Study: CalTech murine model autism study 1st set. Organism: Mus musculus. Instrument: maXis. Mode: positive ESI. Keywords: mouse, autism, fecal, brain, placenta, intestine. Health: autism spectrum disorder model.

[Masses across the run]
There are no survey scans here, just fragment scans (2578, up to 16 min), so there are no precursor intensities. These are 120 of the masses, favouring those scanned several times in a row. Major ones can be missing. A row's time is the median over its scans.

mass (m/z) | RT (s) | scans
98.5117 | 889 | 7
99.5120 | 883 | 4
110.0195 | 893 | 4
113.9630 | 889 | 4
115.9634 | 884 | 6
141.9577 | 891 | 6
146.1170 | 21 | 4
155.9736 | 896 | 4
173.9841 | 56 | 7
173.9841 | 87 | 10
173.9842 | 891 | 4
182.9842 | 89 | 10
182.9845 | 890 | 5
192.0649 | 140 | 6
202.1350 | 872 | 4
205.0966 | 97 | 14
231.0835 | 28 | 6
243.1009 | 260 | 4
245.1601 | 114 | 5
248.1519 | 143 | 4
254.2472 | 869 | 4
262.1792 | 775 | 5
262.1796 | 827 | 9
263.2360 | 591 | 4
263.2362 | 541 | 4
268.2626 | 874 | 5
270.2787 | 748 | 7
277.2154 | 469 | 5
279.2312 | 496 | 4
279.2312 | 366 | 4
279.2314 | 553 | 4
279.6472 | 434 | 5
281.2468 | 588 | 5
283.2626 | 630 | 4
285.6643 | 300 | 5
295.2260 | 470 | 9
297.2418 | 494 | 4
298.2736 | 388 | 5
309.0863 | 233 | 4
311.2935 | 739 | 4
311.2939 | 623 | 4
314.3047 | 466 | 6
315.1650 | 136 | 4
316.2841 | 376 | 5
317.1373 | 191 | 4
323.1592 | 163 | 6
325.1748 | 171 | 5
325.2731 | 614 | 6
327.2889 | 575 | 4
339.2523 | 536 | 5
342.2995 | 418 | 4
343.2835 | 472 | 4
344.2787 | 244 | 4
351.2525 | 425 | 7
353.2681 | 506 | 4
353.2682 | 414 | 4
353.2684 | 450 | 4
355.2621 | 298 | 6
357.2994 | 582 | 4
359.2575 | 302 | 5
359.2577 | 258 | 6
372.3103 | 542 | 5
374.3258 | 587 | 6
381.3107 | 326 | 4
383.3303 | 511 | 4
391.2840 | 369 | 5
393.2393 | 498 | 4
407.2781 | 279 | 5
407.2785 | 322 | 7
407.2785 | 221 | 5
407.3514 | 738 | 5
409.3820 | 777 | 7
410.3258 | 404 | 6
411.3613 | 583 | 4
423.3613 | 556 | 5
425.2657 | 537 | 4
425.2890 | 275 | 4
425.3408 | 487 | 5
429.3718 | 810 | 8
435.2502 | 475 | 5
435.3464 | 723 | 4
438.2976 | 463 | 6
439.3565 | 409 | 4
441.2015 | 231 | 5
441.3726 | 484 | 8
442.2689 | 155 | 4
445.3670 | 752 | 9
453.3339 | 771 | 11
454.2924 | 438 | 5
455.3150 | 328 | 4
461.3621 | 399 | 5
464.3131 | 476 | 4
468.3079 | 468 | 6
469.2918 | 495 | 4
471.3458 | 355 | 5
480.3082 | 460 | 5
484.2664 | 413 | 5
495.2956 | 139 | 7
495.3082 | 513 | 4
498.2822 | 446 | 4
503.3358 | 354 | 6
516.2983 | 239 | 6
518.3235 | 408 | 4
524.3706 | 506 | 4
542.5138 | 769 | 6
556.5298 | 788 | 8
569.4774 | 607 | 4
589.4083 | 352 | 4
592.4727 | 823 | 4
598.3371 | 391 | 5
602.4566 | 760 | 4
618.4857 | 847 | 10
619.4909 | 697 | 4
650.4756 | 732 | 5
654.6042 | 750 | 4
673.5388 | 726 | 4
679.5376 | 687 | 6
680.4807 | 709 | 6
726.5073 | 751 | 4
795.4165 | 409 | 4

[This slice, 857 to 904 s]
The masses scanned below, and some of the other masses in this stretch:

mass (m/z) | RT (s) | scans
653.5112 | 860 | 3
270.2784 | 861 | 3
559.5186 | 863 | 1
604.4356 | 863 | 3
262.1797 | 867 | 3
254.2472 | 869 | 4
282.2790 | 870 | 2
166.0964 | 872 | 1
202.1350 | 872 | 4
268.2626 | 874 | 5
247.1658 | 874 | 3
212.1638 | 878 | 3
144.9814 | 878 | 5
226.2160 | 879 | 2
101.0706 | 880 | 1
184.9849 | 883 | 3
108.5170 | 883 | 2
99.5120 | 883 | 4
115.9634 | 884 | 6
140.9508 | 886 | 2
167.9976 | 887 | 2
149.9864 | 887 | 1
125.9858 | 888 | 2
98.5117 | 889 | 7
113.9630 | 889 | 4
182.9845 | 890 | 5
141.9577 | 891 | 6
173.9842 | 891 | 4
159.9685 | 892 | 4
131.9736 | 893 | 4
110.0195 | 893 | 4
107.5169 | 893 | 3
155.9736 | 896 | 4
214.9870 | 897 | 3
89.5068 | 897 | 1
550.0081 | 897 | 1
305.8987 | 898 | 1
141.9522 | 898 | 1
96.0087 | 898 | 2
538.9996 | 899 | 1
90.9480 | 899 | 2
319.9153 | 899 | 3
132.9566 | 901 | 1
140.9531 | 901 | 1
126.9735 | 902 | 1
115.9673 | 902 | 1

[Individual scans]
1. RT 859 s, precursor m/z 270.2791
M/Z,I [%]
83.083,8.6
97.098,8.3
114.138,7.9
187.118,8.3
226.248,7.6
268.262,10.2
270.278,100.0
Best ion formula, uncertain: C17H36NO+.

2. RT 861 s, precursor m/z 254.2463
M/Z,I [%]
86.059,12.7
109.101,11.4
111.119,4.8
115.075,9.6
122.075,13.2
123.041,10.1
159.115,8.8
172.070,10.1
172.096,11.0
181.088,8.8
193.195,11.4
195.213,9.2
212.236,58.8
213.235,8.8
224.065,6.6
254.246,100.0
Best ion formula, uncertain: C16H32NO+. This scan alone may not settle the call.

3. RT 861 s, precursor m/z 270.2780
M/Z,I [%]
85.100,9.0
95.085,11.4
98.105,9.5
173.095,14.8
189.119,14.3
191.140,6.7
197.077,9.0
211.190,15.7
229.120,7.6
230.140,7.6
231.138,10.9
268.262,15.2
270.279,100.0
Best ion formula, uncertain: C17H36NO+. This scan alone may not settle the call.

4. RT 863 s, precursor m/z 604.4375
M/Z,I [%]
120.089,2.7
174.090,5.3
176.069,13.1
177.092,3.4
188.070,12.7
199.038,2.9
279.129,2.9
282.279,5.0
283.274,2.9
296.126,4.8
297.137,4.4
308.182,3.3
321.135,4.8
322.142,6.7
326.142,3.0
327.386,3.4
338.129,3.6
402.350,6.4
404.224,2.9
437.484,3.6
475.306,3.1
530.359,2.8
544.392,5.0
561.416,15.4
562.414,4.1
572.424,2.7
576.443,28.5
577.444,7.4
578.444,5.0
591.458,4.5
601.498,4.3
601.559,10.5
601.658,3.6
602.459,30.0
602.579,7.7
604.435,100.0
Precursor loses CO to 576.443.

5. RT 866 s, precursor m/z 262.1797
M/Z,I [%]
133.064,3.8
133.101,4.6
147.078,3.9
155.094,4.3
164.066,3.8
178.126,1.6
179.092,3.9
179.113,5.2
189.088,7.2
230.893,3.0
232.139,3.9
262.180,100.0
Best ion formula, uncertain: C16H24NO2+.

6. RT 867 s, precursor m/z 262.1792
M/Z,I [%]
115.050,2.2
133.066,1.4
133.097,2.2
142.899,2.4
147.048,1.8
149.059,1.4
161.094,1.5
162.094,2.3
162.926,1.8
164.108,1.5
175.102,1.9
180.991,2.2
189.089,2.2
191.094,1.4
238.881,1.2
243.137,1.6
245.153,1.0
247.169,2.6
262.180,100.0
Best ion formula, uncertain: C16H24NO2+.

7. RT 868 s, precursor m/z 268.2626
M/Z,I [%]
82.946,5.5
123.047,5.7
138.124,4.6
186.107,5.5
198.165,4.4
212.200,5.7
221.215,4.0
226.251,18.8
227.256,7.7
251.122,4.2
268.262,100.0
Best ion formula, uncertain: C17H34NO+. This scan alone may not settle the call.

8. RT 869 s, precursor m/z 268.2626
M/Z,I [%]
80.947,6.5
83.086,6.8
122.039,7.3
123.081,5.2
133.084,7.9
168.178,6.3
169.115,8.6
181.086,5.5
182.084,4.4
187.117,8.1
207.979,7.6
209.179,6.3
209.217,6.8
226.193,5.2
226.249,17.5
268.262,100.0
Best ion formula, uncertain: C17H34NO+. This scan alone may not settle the call.

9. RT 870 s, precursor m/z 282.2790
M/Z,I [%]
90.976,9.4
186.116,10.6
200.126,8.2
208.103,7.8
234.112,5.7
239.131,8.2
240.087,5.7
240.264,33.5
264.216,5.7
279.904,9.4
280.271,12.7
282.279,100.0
Best ion formula, uncertain: C18H36NO+.

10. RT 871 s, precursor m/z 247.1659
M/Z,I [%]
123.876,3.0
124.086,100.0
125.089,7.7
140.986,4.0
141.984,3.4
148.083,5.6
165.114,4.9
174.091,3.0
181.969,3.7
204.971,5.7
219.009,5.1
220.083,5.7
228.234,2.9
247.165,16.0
Best ion formula, uncertain: C12H19N6+. This scan alone may not settle the call. Estimated probability 0.90.
Fragment ions: m/z 247.165 precursor; m/z 165.114 C8H13N4+ (C4H6N2 lost); m/z 124.086 C6H10N3+

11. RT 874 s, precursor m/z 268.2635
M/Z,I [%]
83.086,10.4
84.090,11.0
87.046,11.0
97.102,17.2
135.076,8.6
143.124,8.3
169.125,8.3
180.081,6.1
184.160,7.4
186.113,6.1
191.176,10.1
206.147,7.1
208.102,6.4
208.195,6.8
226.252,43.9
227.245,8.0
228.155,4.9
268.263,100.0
Best ion formula, uncertain: C17H34NO+. This scan alone may not settle the call.

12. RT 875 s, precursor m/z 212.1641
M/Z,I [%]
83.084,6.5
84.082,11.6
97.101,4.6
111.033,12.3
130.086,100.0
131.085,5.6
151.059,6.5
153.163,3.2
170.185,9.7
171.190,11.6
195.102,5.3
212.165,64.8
Ion C12H22NO2+, likely [M+H]+ of C12H21NO2; structure open. Estimated probability 0.84.
Fragment ions: m/z 212.165 precursor; m/z 131.085 C10H11+; m/z 130.086 C6H12NO2+ (C6H10 lost); m/z 97.101 C7H13+; m/z 83.084 C6H11+
Structure candidates for C12H21NO2 [M+H]+, most likely first: 1-(cyclohexylamino)cyclopentane-1-carboxylic acid, O=C(O)C1(NC2CCCCC2)CCCC1 (0.14); cyclohexyl piperidine-2-carboxylate, O=C(OC1CCCCC1)C1CCCCN1 (0.04); cyclohexyl piperidine-1-carboxylate, O=C(OC1CCCCC1)N1CCCCC1 (0.04); something else (0.78)

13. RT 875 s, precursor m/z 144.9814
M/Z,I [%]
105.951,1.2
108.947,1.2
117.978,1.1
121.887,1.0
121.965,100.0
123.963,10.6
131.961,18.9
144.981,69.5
Reads as inorganic or metal-containing ion. Estimated probability 0.80.

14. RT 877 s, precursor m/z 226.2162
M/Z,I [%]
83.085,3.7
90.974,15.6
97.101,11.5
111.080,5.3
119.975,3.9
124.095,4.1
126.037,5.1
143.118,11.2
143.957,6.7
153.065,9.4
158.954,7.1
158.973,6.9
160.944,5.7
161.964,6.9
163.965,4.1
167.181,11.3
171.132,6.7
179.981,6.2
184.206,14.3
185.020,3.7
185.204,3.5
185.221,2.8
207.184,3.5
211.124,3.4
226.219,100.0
Precursor loses C2H2O to 184.206. Small ions: 111.080 C7H11O+, 97.101 C7H13+, 83.085 C6H11+.

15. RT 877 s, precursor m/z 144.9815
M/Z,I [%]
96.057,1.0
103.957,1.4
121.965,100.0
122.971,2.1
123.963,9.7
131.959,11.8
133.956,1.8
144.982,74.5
Reads as inorganic or metal-containing ion. Estimated probability 0.80.

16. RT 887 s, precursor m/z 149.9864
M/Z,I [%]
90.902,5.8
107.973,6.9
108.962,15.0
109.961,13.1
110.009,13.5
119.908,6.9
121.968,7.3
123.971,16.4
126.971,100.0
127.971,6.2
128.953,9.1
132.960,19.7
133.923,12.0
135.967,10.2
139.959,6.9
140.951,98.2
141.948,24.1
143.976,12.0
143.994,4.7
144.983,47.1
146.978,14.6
Reads as inorganic or metal-containing ion. Estimated probability 0.80.

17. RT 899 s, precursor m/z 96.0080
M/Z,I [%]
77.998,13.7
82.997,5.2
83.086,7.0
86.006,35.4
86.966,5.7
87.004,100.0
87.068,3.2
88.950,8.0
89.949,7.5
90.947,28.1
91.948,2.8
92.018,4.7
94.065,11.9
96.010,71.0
Precursor loses H2O to 77.998.

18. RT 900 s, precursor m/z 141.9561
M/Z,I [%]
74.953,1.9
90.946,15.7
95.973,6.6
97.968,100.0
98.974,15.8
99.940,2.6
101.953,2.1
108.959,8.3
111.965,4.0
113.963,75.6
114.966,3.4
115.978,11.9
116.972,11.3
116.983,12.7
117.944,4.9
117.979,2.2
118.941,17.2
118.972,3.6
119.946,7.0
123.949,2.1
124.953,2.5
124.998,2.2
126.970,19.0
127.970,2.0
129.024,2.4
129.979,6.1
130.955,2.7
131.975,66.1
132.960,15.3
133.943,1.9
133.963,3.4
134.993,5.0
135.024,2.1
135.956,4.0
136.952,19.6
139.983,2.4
Reads as inorganic or metal-containing ion. Estimated probability 0.80.

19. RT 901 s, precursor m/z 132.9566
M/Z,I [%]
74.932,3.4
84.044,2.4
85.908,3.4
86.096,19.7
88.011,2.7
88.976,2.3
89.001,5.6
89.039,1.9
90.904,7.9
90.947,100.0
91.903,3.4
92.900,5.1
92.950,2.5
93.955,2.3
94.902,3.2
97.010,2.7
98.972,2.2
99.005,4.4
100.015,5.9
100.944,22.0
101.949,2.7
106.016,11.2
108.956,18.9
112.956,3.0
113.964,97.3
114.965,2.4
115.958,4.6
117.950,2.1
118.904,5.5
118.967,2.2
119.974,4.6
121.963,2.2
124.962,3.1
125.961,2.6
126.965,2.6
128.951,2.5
Reads as inorganic or metal-containing ion. Estimated probability 0.80.

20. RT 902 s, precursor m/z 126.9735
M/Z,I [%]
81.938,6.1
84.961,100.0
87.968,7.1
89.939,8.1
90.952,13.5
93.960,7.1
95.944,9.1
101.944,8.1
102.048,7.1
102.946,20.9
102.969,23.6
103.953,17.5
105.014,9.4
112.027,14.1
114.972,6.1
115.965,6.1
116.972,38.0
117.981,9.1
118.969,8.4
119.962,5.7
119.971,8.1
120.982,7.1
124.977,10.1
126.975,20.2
Reads as inorganic or metal-containing ion. Estimated probability 0.65.

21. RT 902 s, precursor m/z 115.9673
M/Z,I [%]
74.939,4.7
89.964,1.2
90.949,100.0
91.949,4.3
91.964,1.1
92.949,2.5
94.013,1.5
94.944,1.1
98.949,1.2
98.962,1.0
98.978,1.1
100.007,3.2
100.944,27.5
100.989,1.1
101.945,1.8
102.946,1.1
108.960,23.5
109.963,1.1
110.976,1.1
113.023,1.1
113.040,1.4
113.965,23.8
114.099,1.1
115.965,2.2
Reads as inorganic or metal-containing ion. Estimated probability 0.80.

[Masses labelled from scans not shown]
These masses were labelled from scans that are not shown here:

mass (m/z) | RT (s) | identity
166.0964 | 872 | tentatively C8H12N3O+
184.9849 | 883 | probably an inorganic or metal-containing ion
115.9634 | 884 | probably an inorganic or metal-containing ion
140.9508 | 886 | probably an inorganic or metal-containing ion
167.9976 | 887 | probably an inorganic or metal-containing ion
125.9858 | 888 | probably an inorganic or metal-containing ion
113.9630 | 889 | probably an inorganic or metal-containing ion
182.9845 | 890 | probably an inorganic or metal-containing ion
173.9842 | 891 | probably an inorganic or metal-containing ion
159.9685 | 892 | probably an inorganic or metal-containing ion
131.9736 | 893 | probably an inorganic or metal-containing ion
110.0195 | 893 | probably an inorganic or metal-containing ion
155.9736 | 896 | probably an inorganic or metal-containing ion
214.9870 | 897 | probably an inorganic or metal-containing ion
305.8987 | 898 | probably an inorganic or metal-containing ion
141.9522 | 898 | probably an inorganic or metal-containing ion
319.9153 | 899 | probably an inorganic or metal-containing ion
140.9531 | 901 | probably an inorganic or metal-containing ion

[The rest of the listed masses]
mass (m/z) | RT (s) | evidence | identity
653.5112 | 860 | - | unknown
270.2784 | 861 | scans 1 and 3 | tentatively C17H36NO+
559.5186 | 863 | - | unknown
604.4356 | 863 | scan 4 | unknown
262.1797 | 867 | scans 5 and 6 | tentatively C16H24NO2+
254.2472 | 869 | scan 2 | tentatively C16H32NO+
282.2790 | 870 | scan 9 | tentatively C18H36NO+
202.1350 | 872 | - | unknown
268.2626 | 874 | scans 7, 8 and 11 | tentatively C17H34NO+
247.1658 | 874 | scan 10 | tentatively C12H19N6+
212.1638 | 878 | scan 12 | probably C12H21NO2 [M+H]+
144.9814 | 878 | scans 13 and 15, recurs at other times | probably an inorganic or metal-containing ion (perhaps background, or a peak's tail)
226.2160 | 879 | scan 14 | unknown
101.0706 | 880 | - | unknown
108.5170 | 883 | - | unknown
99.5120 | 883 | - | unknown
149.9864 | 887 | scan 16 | probably an inorganic or metal-containing ion
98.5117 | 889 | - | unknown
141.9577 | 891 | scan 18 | probably an inorganic or metal-containing ion
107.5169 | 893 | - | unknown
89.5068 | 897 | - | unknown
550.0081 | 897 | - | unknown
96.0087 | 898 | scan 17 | unknown
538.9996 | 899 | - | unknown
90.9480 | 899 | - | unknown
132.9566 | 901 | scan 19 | probably an inorganic or metal-containing ion
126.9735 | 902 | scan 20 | probably an inorganic or metal-containing ion
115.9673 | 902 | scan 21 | probably an inorganic or metal-containing ion